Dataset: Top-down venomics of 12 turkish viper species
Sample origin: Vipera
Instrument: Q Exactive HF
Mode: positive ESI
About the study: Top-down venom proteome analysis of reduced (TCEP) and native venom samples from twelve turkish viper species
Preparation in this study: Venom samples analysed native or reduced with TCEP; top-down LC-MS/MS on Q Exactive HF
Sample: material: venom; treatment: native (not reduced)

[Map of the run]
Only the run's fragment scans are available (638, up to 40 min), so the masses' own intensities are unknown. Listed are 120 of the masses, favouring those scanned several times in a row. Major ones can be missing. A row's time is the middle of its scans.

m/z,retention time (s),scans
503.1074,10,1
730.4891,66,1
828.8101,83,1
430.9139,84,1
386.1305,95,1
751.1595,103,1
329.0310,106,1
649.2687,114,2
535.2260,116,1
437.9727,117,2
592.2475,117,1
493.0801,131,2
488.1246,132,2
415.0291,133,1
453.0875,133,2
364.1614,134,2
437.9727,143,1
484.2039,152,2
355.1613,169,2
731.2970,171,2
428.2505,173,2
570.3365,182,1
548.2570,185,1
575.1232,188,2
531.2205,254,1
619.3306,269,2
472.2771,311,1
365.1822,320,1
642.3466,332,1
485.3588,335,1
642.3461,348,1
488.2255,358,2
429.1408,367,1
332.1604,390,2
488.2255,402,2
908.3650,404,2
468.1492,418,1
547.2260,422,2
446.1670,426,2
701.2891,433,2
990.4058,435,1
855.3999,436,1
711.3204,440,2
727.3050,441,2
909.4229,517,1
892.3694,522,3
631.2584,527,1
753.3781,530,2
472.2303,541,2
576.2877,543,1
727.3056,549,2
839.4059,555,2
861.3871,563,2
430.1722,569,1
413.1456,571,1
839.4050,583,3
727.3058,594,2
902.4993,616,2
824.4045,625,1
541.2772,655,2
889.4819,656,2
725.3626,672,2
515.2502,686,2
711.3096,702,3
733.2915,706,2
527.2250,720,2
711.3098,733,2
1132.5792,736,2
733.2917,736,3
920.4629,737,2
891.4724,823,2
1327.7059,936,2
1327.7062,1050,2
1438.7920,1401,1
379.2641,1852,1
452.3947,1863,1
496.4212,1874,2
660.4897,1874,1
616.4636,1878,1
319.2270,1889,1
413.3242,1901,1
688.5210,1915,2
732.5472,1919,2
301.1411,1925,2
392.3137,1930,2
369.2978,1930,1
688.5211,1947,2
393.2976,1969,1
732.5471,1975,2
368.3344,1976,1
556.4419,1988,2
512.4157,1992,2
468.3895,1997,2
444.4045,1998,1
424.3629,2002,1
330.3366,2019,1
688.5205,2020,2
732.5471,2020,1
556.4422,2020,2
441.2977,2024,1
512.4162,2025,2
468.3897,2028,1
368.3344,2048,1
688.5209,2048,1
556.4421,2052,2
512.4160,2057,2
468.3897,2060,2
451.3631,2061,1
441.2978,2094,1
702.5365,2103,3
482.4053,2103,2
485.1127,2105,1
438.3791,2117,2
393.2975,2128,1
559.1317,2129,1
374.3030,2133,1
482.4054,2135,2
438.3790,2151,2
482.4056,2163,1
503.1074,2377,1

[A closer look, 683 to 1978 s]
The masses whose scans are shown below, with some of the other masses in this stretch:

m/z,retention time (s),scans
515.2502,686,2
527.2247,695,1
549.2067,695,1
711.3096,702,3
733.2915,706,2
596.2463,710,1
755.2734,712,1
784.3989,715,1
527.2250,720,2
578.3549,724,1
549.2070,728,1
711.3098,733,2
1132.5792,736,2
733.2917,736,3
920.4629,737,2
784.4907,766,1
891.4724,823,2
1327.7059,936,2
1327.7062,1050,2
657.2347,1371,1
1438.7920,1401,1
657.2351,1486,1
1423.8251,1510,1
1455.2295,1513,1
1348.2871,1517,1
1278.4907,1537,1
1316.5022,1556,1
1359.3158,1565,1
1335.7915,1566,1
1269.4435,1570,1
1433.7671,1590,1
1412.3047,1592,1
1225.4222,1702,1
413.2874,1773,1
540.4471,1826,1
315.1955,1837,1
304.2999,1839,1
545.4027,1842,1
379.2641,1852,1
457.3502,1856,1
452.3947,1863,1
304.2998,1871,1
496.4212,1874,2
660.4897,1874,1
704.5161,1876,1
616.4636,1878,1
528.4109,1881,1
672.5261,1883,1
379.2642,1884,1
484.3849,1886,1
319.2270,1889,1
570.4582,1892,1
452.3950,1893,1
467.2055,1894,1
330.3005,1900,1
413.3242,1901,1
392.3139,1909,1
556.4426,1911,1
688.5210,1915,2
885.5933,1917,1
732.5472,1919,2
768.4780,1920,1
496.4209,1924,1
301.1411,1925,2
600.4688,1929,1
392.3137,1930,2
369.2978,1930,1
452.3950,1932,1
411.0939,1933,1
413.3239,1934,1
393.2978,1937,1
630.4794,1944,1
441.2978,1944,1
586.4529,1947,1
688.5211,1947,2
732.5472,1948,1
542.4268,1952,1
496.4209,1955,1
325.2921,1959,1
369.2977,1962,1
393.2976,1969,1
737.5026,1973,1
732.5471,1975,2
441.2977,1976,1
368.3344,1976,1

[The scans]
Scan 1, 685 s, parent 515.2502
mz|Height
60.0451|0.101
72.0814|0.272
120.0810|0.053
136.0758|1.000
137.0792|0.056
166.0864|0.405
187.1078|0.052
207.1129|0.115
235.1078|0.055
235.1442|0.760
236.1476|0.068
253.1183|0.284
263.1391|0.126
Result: Composition C26H35N4O7+; not identified further. Confidence 1.00.
Peak formulas, by exact mass:
m/z 60.0451 C2H6NO+
m/z 72.0814 C4H10N+
m/z 120.0810 C8H10N+
m/z 136.0758 C8H10NO+
m/z 166.0864 C9H12NO2+
m/z 187.1078 C8H15N2O3+
m/z 207.1129 C11H15N2O2+
m/z 235.1078 C12H15N2O3+
m/z 235.1442 C13H19N2O2+
m/z 253.1183 C12H17N2O4+
m/z 263.1391 C14H19N2O3+

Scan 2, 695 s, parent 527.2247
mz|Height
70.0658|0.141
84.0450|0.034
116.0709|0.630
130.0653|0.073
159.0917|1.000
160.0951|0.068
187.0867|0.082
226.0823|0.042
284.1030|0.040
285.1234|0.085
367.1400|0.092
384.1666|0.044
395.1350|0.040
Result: C25H31N6O7+; most likely C25H30N6O7 as [M+H]+. No structure assigned. Confidence 0.99.
Peak formulas, by exact mass:
m/z 70.0658 C4H8N+
m/z 116.0709 C5H10NO2+
m/z 130.0653 C9H8N+
m/z 159.0917 C10H11N2+
m/z 187.0867 C11H11N2O+
m/z 226.0823 C9H12N3O4+
m/z 367.1400 C19H19N4O4+
m/z 384.1666 C19H22N5O4+
m/z 395.1350 C20H19N4O5+
Chance of each structure for C25H30N6O7 [M+H]+:
NC(=O)CC(NC(=O)C1CCC(=O)N1)C(=O)NC(Cc1c[nH]c2ccccc12)C(=O)N1CCCC1C(=O)O (in silico): 0.21
other: 0.79

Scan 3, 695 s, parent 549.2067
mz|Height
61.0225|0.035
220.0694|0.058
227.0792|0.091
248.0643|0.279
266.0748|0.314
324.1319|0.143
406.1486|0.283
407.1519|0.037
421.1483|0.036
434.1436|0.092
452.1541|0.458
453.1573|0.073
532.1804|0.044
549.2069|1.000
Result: Elutes with scan 2, and together they fit one molecule, C25H30N6O7, as [M+H]+ there and [M+Na]+ here. The ion is then C25H30N6NaO7+.
Peak formulas, by exact mass:
m/z 220.0694 C8H11N3NaO3+
m/z 406.1486 C19H21N5NaO4+
m/z 434.1436 C20H21N5NaO5+
m/z 452.1541 C20H23N5NaO6+ (C5H7NO lost)
m/z 532.1804 C25H27N5NaO7+ (NH3 lost)
m/z 549.2069 C25H30N6NaO7+ (precursor)
Chance of each structure for C25H30N6O7 [M+Na]+:
NC(=O)CC(NC(=O)C1CCC(=O)N1)C(=O)NC(Cc1c[nH]c2ccccc12)C(=O)N1CCCC1C(=O)O (in silico): 0.16
other: 0.84

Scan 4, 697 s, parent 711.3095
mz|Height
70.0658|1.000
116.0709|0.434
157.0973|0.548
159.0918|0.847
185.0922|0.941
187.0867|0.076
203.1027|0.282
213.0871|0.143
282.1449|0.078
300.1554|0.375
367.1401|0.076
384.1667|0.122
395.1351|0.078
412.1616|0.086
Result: C33H43N8O10+; most likely C33H42N8O10 as [M+H]+. No structure assigned. Confidence 1.00.
Peak formulas, by exact mass:
m/z 70.0658 C4H8N+
m/z 116.0709 C5H10NO2+
m/z 157.0973 C7H13N2O2+
m/z 159.0918 C10H11N2+
m/z 185.0922 C8H13N2O3+
m/z 187.0867 C11H11N2O+
m/z 203.1027 C8H15N2O4+
m/z 213.0871 C9H13N2O4+
m/z 282.1449 C13H20N3O4+
Chance of each structure for C33H42N8O10 [M+H]+:
NC(=O)CC(NC(=O)C1CCC(=O)N1)C(=O)NC(Cc1c[nH]c2ccccc12)C(=O)N1CCCC1C(=O)NC(CO)C(=O)N1CCCC1C(=O)O (in silico): 0.14
other: 0.86

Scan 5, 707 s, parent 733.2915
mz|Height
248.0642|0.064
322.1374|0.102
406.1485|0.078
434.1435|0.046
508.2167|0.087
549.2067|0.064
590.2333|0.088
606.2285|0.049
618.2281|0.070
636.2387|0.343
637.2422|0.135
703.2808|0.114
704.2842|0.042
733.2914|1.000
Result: Appears at about the same time as scan 4, and together they fit one molecule, C33H42N8O10, as [M+H]+ there and [M+Na]+ here. That would make the ion C33H42N8NaO10+.
Peak formulas, by exact mass:
m/z 606.2285 C27H33N7NaO8+
m/z 618.2281 C28H33N7NaO8+
m/z 636.2387 C28H35N7NaO9+ (C5H7NO lost)
m/z 733.2914 C33H42N8NaO10+ (precursor)
Chance of each structure for C33H42N8O10 [M+Na]+:
NC(=O)CC(NC(=O)C1CCC(=O)N1)C(=O)NC(Cc1c[nH]c2ccccc12)C(=O)N1CCCC1C(=O)NC(CO)C(=O)N1CCCC1C(=O)O (in silico): 0.16
other: 0.84

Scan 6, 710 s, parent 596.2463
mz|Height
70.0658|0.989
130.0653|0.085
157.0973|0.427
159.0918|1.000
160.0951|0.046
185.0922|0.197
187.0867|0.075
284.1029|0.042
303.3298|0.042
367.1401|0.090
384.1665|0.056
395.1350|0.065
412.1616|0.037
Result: C28H34N7O8+; most likely C28H33N7O8 as [M+H]+. No structure assigned. Confidence 0.98. Likely class: Polypeptides.
Peak formulas, by exact mass:
m/z 70.0658 C4H8N+
m/z 130.0653 C9H8N+
m/z 157.0973 C7H13N2O2+
m/z 159.0918 C10H11N2+
m/z 185.0922 C8H13N2O3+
m/z 187.0867 C11H11N2O+

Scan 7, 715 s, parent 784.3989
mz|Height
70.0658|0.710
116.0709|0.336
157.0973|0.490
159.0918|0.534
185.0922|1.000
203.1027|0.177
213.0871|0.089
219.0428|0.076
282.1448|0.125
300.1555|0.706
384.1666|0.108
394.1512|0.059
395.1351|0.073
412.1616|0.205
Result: Ion formula probably C37H54N9O10+. Confidence 0.57.
Peak formulas, by exact mass:
m/z 70.0658 C4H8N+
m/z 116.0709 C5H10NO2+
m/z 157.0973 C7H13N2O2+
m/z 159.0918 C10H11N2+
m/z 185.0922 C8H13N2O3+
m/z 203.1027 C8H15N2O4+
m/z 213.0871 C9H13N2O4+
m/z 300.1555 C13H22N3O5+

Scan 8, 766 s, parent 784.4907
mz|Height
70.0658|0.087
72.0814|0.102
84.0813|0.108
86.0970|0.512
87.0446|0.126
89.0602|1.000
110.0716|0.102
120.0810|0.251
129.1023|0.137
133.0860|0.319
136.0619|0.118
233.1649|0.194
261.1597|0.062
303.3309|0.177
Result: Ion formula probably C34H74NO18+. Confidence 0.74.
Peak formulas, by exact mass:
m/z 87.0446 C4H7O2+
m/z 89.0602 C4H9O2+
m/z 133.0860 C6H13O3+

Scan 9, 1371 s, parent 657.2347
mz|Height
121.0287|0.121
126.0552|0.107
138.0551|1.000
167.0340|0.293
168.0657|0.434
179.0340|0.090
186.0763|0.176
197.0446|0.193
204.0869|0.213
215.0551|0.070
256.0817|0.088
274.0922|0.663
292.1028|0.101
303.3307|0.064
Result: C25H42N2O19, seen as [M+H-H2O]+. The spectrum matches 3'-SLN, CC(=O)NC1C(O)OC(CO)C(OC2OC(CO)C(O)C(OC3(C(=O)O)CC(O)C(NC(C)=O)C(C(O)C(O)CO)O3)C2O)C1O (MSI level 2). The isomer 6'-SLN (CC(=O)NC1C(O)OC(CO)C(OC2OC(COC3(C(=O)O)CC(O)C(NC(C)=O)C(C(O)C(O)CO)O3)C(O)C(O)C2O)C1O) fits about as well.
Peak formulas, by exact mass:
m/z 121.0287 C7H5O2+
m/z 126.0552 C6H8NO2+
m/z 138.0551 C7H8NO2+
m/z 167.0340 C8H7O4+
m/z 168.0657 C8H10NO3+
m/z 179.0340 C9H7O4+
m/z 186.0763 C8H12NO4+
m/z 197.0446 C9H9O5+
m/z 204.0869 C8H14NO5+
m/z 215.0551 C9H11O6+
m/z 256.0817 C11H14NO6+
m/z 274.0922 C11H16NO7+
m/z 292.1028 C11H18NO8+

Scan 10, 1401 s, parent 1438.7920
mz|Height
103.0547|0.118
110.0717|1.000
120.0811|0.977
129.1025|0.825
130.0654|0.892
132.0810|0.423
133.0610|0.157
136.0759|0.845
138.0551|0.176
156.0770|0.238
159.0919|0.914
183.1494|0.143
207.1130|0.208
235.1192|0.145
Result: Small ions: 159.0919 C10H11N2+, 156.0770 C6H10N3O2+, 138.0551 C7H8NO2+, 136.0759 C8H10NO+, 132.0810 C9H10N+, 130.0654 C9H8N+, 129.1025 C6H13N2O+, 120.0811 C8H10N+, 110.0717 C5H8N3+, 103.0547 C8H7+. No confident formula. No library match.

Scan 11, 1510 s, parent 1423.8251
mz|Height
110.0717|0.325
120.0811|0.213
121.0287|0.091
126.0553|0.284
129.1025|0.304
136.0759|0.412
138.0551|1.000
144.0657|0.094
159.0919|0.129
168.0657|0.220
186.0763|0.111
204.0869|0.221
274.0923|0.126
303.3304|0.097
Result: Small ions: 168.0657 C8H10NO3+, 159.0919 C10H11N2+, 144.0657 C6H10NO3+, 138.0551 C7H8NO2+, 136.0759 C8H10NO+, 129.1025 C6H13N2O+, 126.0553 C6H8NO2+, 120.0811 C8H10N+, 110.0717 C5H8N3+. No confident formula. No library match.

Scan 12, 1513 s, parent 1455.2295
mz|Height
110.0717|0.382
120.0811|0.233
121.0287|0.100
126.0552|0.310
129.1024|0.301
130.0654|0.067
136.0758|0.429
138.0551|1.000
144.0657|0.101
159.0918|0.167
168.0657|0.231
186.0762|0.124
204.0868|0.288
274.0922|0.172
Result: Small ions: 159.0918 C10H11N2+, 144.0657 C6H10NO3+, 138.0551 C7H8NO2+, 136.0758 C8H10NO+, 130.0654 C9H8N+, 129.1024 C6H13N2O+, 126.0552 C6H8NO2+, 120.0811 C8H10N+, 110.0717 C5H8N3+. No confident formula. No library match.

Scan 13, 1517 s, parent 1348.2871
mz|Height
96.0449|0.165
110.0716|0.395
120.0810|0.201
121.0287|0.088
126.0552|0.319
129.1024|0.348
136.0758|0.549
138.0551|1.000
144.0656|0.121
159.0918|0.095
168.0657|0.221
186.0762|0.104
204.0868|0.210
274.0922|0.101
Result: Small ions: 159.0918 C10H11N2+, 144.0656 C6H10NO3+, 138.0551 C7H8NO2+, 136.0758 C8H10NO+, 129.1024 C6H13N2O+, 126.0552 C6H8NO2+, 120.0810 C8H10N+, 110.0716 C5H8N3+, 96.0449 C5H6NO+. No confident formula. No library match.

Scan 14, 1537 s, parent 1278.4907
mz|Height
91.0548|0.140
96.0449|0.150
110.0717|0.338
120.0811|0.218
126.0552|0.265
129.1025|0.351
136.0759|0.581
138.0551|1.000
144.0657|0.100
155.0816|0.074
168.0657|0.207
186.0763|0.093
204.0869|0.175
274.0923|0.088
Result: Small ions: 168.0657 C8H10NO3+, 155.0816 C7H11N2O2+, 144.0657 C6H10NO3+, 138.0551 C7H8NO2+, 136.0759 C8H10NO+, 129.1025 C6H13N2O+, 126.0552 C6H8NO2+, 120.0811 C8H10N+, 110.0717 C5H8N3+, 96.0449 C5H6NO+, 91.0548 C7H7+. No confident formula. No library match.

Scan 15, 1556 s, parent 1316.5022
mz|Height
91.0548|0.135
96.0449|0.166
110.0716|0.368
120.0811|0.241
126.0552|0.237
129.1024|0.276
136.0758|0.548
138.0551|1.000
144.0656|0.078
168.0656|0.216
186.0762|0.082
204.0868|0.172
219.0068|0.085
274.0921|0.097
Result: Small ions: 144.0656 C6H10NO3+, 138.0551 C7H8NO2+, 136.0758 C8H10NO+, 129.1024 C6H13N2O+, 126.0552 C6H8NO2+, 120.0811 C8H10N+, 110.0716 C5H8N3+, 96.0449 C5H6NO+, 91.0548 C7H7+. No confident formula. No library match.

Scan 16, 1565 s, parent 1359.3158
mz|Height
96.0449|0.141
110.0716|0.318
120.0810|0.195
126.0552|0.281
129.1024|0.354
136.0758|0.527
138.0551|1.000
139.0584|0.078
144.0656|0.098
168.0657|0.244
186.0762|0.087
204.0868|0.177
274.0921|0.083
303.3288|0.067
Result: Small ions: 144.0656 C6H10NO3+, 138.0551 C7H8NO2+, 136.0758 C8H10NO+, 129.1024 C6H13N2O+, 126.0552 C6H8NO2+, 120.0810 C8H10N+, 110.0716 C5H8N3+, 96.0449 C5H6NO+. No confident formula. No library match.

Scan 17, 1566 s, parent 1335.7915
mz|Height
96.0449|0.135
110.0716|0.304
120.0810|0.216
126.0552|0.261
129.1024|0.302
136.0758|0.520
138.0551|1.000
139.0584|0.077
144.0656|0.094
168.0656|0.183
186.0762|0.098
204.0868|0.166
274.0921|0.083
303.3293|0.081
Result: Small ions: 144.0656 C6H10NO3+, 138.0551 C7H8NO2+, 136.0758 C8H10NO+, 129.1024 C6H13N2O+, 126.0552 C6H8NO2+, 120.0810 C8H10N+, 110.0716 C5H8N3+, 96.0449 C5H6NO+. No confident formula. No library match.

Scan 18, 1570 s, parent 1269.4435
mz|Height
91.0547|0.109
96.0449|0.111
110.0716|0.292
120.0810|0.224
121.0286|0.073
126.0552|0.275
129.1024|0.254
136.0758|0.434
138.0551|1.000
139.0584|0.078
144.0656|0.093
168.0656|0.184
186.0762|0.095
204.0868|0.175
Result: Small ions: 144.0656 C6H10NO3+, 138.0551 C7H8NO2+, 136.0758 C8H10NO+, 129.1024 C6H13N2O+, 126.0552 C6H8NO2+, 120.0810 C8H10N+, 110.0716 C5H8N3+, 96.0449 C5H6NO+, 91.0547 C7H7+. No confident formula. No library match.

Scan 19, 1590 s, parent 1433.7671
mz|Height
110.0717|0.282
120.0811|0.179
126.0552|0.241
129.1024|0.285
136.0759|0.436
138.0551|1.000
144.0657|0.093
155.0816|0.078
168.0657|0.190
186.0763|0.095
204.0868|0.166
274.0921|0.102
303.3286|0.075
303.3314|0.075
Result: Small ions: 168.0657 C8H10NO3+, 144.0657 C6H10NO3+, 138.0551 C7H8NO2+, 136.0759 C8H10NO+, 129.1024 C6H13N2O+, 126.0552 C6H8NO2+, 120.0811 C8H10N+, 110.0717 C5H8N3+. No confident formula. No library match.

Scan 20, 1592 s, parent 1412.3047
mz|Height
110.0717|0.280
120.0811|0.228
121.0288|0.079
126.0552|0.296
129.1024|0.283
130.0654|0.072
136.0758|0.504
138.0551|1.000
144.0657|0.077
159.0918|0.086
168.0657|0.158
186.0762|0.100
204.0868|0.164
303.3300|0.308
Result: Small ions: 159.0918 C10H11N2+, 144.0657 C6H10NO3+, 138.0551 C7H8NO2+, 136.0758 C8H10NO+, 130.0654 C9H8N+, 129.1024 C6H13N2O+, 126.0552 C6H8NO2+, 120.0811 C8H10N+, 110.0717 C5H8N3+. No confident formula. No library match.

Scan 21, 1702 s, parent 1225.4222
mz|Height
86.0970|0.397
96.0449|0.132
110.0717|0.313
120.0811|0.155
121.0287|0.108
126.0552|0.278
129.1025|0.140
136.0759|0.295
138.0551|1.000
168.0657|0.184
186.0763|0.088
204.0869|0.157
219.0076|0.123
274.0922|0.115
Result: Small ions: 168.0657 C8H10NO3+, 138.0551 C7H8NO2+, 136.0759 C8H10NO+, 129.1025 C6H13N2O+, 126.0552 C6H8NO2+, 120.0811 C8H10N+, 110.0717 C5H8N3+, 96.0449 C5H6NO+, 86.0970 C5H12N+. No confident formula. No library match.

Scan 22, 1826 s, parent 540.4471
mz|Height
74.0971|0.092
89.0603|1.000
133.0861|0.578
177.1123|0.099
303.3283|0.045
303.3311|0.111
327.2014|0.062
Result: C28H62NO8+; most likely C28H58O8 as [M+NH4]+. No structure assigned. Confidence 0.92. Likely class: Organooxygen compounds.
Peak formulas, by exact mass:
m/z 327.2014 C14H31O8+
Chance of each structure for C28H58O8 [M+NH4]+:
CCCCCCCCCCCCCCOCCOCCOCCOCCOCCOCCOCCO: 0.25
CCCCCCCCCCCCC(C)OCCOCCOCCOCCOCCOCCOCCO (in silico): 0.08
other: 0.67

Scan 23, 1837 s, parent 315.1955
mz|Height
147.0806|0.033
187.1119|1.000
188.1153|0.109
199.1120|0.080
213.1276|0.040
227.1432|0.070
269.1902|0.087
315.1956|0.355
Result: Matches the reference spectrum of 1,4a-dimethyl-9-oxo-7-propan-2-yl-3,4,10,10a-tetrahydro-2H-phenanthrene-1-carboxylic acid. Formula C20H26O3, ion [M+H]+, structure C12(C)CCCC(C)(C(=O)O)C1CC(=O)c1cc(C(C)C)ccc12.
Peak formulas, by exact mass:
m/z 147.0806 C10H11O+
m/z 187.1119 C13H15O+
m/z 199.1120 C14H15O+
m/z 213.1276 C15H17O+
m/z 227.1432 C16H19O+ (C4H8O2 lost)
m/z 269.1902 C19H25O+ (CH2O2 lost)
m/z 315.1956 C20H27O3+ (precursor)

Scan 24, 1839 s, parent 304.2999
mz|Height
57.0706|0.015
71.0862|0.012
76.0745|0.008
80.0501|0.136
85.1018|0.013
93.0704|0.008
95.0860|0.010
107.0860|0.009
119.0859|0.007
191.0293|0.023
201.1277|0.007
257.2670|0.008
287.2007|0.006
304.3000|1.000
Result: Composition C21H38N+; not identified further. Confidence 1.00.
Peak formulas, by exact mass:
m/z 57.0706 C4H9+
m/z 71.0862 C5H11+
m/z 80.0501 C5H6N+
m/z 85.1018 C6H13+
m/z 93.0704 C7H9+
m/z 95.0860 C7H11+
m/z 107.0860 C8H11+
m/z 119.0859 C9H11+
m/z 304.3000 C21H38N+ (precursor)

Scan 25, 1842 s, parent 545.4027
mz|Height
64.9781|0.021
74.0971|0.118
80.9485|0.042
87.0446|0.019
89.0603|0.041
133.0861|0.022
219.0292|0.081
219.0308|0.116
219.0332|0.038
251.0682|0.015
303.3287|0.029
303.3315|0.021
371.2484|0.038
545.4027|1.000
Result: Small ions: 133.0861 C6H13O3+, 89.0603 C4H9O2+, 87.0446 C4H7O2+, 74.0971 C4H12N+. No confident formula. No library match.

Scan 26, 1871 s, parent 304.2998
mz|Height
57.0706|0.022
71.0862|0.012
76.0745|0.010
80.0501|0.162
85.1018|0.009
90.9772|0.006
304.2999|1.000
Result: [M]+ of C21H38N: Cetylpyridinium, CCCCCCCCCCCCCCCC[n+]1ccccc1, or an isomer much like it. Confidence 0.98. Likely class: Pyridines and derivatives.
Peak formulas, by exact mass:
m/z 57.0706 C4H9+
m/z 71.0862 C5H11+
m/z 80.0501 C5H6N+
m/z 85.1018 C6H13+
m/z 304.2999 C21H38N+ (precursor)

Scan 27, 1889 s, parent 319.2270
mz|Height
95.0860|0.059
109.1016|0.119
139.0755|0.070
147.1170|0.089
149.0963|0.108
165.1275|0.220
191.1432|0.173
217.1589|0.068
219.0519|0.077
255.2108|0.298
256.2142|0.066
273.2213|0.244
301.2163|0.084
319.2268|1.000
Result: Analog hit: 7-hydroxy-1,4a-dimethyl-9-oxo-7-propan-2-yl-2,3,4,4b,5,6,10,10a-octahydrophenanthrene-1-carboxylic acid | CC(C)C1(O)C=C2C(=O)CC3C(C)(C(=O)O)CCCC3(C)C2CC1 | [M+H-H2O]+ | delta +2.0157 | +H2. That gives C20H31O3+. The link is tentative.
Peak formulas, by exact mass:
m/z 95.0860 C7H11+
m/z 109.1016 C8H13+
m/z 139.0755 C8H11O2+
m/z 147.1170 C11H15+
m/z 149.0963 C10H13O+
m/z 165.1275 C11H17O+
m/z 191.1432 C13H19O+
m/z 217.1589 C15H21O+
m/z 255.2108 C19H27+ (CH2O2 + H2O lost)
m/z 273.2213 C19H29O+ (CH2O2 lost)
m/z 301.2163 C20H29O2+ (H2O lost)
m/z 319.2268 C20H31O3+ (precursor)

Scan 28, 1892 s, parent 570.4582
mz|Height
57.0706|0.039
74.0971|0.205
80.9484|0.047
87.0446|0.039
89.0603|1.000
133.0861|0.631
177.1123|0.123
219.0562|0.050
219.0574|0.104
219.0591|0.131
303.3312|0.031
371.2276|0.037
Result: Composition C29H64NO9+; not identified further. Confidence 0.97.
Peak formulas, by exact mass:
m/z 89.0603 C4H9O2+
m/z 133.0861 C6H13O3+
m/z 177.1123 C8H17O4+

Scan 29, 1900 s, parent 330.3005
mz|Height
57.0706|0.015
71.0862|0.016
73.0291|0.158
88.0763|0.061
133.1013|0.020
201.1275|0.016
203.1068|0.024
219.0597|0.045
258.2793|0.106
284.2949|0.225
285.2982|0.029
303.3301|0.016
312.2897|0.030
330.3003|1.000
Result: Composition C19H40NO3+; not identified further. Confidence 0.97.
Peak formulas, by exact mass:
m/z 57.0706 C4H9+
m/z 71.0862 C5H11+
m/z 73.0291 C3H5O2+
m/z 88.0763 C4H10NO+
m/z 133.1013 C10H13+
m/z 258.2793 C16H36NO+ (C3H4O2 lost)
m/z 284.2949 C18H38NO+ (CH2O2 lost)
m/z 312.2897 C19H38NO2+ (H2O lost)
m/z 330.3003 C19H40NO3+ (precursor)

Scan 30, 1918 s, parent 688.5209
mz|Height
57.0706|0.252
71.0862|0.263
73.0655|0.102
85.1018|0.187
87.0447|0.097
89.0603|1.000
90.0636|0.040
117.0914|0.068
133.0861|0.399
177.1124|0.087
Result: C34H74NO12+; most likely C34H70O12 as [M+NH4]+. No structure assigned. Confidence 0.96. Likely class: Organooxygen compounds.
Peak formulas, by exact mass:
m/z 57.0706 C4H9+
m/z 71.0862 C5H11+
m/z 73.0655 C4H9O+
m/z 85.1018 C6H13+
m/z 87.0447 C4H7O2+
m/z 89.0603 C4H9O2+
m/z 117.0914 C6H13O2+
m/z 133.0861 C6H13O3+
m/z 177.1124 C8H17O4+
Chance of each structure for C34H70O12 [M+NH4]+:
CCCCCCCCCCCCOCCOCCOCCOCCOCCOCCOCCOCCOCCOCCOCCO: 0.52
other: 0.48

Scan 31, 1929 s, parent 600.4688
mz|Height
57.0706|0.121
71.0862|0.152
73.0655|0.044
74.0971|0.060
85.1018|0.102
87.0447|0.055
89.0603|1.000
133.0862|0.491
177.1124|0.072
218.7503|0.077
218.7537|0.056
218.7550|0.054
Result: Composition C30H66NO10+; not identified further. Confidence 1.00.
Peak formulas, by exact mass:
m/z 57.0706 C4H9+
m/z 71.0862 C5H11+
m/z 73.0655 C4H9O+
m/z 85.1018 C6H13+
m/z 87.0447 C4H7O2+
m/z 89.0603 C4H9O2+
m/z 133.0862 C6H13O3+
m/z 177.1124 C8H17O4+

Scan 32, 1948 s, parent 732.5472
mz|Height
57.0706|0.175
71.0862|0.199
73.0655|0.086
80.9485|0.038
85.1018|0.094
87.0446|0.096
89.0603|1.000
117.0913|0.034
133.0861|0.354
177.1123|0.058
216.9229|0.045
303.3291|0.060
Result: C36H78NO13+; most likely C36H74O13 as [M+NH4]+. No structure assigned. Confidence 0.97.
Peak formulas, by exact mass:
m/z 57.0706 C4H9+
m/z 71.0862 C5H11+
m/z 73.0655 C4H9O+
m/z 85.1018 C6H13+
m/z 87.0446 C4H7O2+
m/z 89.0603 C4H9O2+
m/z 133.0861 C6H13O3+
m/z 177.1123 C8H17O4+
Chance of each structure for C36H74O13 [M+NH4]+:
CCCCCCCCCCCCOCCOCCOCCOCCOCCOCCOCCOCCOCCOCCOCCOCCO: 0.55
other: 0.45

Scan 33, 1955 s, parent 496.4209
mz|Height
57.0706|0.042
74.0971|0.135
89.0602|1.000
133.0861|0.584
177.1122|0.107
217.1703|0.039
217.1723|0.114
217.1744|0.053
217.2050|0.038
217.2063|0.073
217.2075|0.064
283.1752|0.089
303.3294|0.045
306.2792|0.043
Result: C26H58NO7+; most likely C26H54O7 as [M+NH4]+. No structure assigned. Confidence 0.91. Likely class: Organooxygen compounds.
Peak formulas, by exact mass:
m/z 57.0706 C4H9+
m/z 283.1752 C12H27O7+

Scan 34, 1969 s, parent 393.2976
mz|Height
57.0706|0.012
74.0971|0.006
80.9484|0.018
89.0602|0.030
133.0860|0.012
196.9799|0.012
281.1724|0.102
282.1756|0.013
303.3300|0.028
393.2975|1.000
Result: C22H42NaO4+; most likely C22H42O4 as [M+Na]+. No structure assigned. Confidence 0.92.
Peak formulas, by exact mass:
m/z 57.0706 C4H9+
m/z 281.1724 C14H26NaO4+
m/z 393.2975 C22H42NaO4+ (precursor)
Chance of each structure for C22H42O4 [M+Na]+:
Dioctyl adipate, CCCCCCCCOC(=O)CCCCC(=O)OCCCCCCCC: 0.27
Di(2-ethylhexyl) adipate, CCCCC(CC)COC(=O)CCCCC(=O)OCC(CC)CCCC: 0.12
7-ethyl-5-(2-ethylhexoxycarbonyl)undecanoic acid, CCCCC(CC)COC(=O)C(CCCC(=O)O)CC(CC)CCCC: 0.06
other: 0.55

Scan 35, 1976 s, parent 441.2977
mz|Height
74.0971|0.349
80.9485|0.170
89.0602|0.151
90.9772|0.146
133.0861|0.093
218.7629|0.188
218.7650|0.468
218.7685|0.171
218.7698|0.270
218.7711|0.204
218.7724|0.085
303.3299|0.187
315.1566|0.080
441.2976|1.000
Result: Composition C26H42NaO4+; not identified further. Much of the strong signal is not assigned to this ion.

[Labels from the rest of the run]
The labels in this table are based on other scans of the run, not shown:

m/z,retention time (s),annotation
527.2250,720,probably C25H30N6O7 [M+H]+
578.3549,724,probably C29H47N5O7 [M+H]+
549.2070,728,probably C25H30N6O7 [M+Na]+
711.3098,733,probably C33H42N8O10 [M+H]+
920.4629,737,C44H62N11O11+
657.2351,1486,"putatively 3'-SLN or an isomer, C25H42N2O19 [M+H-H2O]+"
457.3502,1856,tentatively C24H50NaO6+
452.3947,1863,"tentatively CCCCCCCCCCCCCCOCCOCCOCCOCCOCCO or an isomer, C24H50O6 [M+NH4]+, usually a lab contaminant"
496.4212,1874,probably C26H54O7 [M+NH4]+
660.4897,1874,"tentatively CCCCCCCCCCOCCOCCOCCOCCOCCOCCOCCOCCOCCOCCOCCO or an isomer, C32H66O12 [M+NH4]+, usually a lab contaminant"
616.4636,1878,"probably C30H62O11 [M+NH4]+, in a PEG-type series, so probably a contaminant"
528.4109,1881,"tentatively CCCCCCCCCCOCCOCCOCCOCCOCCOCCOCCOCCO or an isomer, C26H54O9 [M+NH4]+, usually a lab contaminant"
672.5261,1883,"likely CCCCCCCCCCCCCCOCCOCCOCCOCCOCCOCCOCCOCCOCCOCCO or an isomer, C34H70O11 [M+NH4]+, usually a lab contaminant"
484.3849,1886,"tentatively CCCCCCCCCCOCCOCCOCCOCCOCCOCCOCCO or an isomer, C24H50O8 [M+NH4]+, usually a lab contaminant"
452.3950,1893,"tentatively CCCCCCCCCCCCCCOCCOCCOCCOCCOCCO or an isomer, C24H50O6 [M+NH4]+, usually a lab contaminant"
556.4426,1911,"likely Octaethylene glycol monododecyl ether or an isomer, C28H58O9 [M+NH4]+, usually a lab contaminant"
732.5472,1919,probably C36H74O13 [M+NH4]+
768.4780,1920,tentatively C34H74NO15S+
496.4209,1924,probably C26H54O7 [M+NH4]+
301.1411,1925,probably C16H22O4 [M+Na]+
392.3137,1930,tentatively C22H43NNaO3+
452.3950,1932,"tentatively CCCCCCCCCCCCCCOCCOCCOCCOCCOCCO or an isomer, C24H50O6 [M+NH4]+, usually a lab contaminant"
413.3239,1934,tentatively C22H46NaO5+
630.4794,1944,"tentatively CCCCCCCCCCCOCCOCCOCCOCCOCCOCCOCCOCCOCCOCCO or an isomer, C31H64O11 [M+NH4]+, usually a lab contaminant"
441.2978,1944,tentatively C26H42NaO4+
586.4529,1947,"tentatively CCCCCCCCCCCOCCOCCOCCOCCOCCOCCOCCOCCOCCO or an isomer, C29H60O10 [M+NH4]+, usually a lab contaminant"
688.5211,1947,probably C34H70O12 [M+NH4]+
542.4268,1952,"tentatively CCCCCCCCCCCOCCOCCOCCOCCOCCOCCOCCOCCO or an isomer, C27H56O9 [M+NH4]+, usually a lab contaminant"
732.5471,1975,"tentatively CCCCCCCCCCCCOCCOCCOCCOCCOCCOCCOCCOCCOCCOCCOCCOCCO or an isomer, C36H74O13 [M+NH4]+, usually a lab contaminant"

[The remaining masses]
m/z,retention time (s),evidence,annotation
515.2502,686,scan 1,C26H35N4O7+
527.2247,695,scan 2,probably C25H30N6O7 [M+H]+
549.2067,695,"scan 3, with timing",probably [M+Na]+ of the molecule that gives 527.2247 (C25H30N6O7)
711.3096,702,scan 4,probably C33H42N8O10 [M+H]+
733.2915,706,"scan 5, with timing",probably [M+Na]+ of the molecule that gives 711.3096 (C33H42N8O10)
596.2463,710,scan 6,probably C28H33N7O8 [M+H]+
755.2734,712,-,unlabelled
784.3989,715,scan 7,tentatively C37H54N9O10+
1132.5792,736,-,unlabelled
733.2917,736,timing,probably [M+Na]+ of the molecule that gives 711.3098 (C33H42N8O10)
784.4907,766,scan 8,tentatively C34H74NO18+
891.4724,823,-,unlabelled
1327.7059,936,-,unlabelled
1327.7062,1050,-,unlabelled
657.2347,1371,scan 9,"putatively 3'-SLN or an isomer, C25H42N2O19 [M+H-H2O]+"
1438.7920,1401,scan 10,unlabelled
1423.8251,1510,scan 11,unlabelled
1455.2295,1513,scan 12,unlabelled
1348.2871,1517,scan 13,unlabelled
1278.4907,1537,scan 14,unlabelled
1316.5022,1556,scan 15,unlabelled
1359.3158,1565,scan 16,unlabelled
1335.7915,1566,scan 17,unlabelled
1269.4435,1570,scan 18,unlabelled
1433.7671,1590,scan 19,unlabelled
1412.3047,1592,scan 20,unlabelled
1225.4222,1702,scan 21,unlabelled
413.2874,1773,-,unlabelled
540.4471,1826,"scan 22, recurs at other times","probably C28H58O8 [M+NH4]+ (perhaps background, or a peak's tail)"
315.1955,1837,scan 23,"putatively 1,4a-dimethyl-9-oxo-7-propan-2-yl-3,4,10,10a-tetrahydro-2H-phenanthrene-1-carboxylic acid, C20H26O3 [M+H]+"
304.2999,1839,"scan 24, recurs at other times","C21H38N+ (perhaps background, or a peak's tail)"
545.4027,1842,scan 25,unlabelled
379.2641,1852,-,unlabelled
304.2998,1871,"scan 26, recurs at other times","Cetylpyridinium or an isomer, C21H38N [M]+, usually a lab contaminant (perhaps background, or a peak's tail)"
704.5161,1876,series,"probably a PEG-type polymer or detergent, in a series 44.026 Da apart in neutral mass"
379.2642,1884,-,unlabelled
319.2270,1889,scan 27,C20H31O3+
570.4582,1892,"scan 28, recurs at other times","C29H64NO9+ (perhaps background, or a peak's tail)"
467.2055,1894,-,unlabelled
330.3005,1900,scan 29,C19H40NO3+
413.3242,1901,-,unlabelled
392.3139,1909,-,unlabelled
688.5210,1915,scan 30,probably C34H70O12 [M+NH4]+
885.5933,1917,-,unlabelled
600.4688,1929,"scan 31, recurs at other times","C30H66NO10+ (perhaps background, or a peak's tail)"
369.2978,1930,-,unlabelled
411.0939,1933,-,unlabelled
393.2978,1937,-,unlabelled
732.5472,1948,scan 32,probably C36H74O13 [M+NH4]+
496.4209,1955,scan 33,probably C26H54O7 [M+NH4]+
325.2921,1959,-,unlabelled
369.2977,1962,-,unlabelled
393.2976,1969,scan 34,probably C22H42O4 [M+Na]+
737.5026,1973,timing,"probably [M+Na]+ of the molecule that gives 732.5471 (C36H74O13), usually a lab contaminant"
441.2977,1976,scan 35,probably C26H42NaO4+ (the spectrum may be mixed)
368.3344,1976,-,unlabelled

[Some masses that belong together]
- At 695 s, 2 masses probably come from one molecule, C25H30N6O7: 527.2247 [M+H]+ and 549.2067 [M+Na]+.
- At 702 s, 2 masses probably come from one molecule, C33H42N8O10: 711.3096 [M+H]+ and 733.2915 [M+Na]+.
- At 733 s, 2 masses probably come from one molecule, C33H42N8O10: 711.3098 [M+H]+ and 733.2917 [M+Na]+.
- At 1975 s, 2 masses probably come from one molecule, tentatively CCCCCCCCCCCCOCCOCCOCCOCCOCCOCCOCCOCCOCCOCCOCCOCCO or an isomer (C36H74O13), usually a lab contaminant: 732.5471 [M+NH4]+ and 737.5026 [M+Na]+.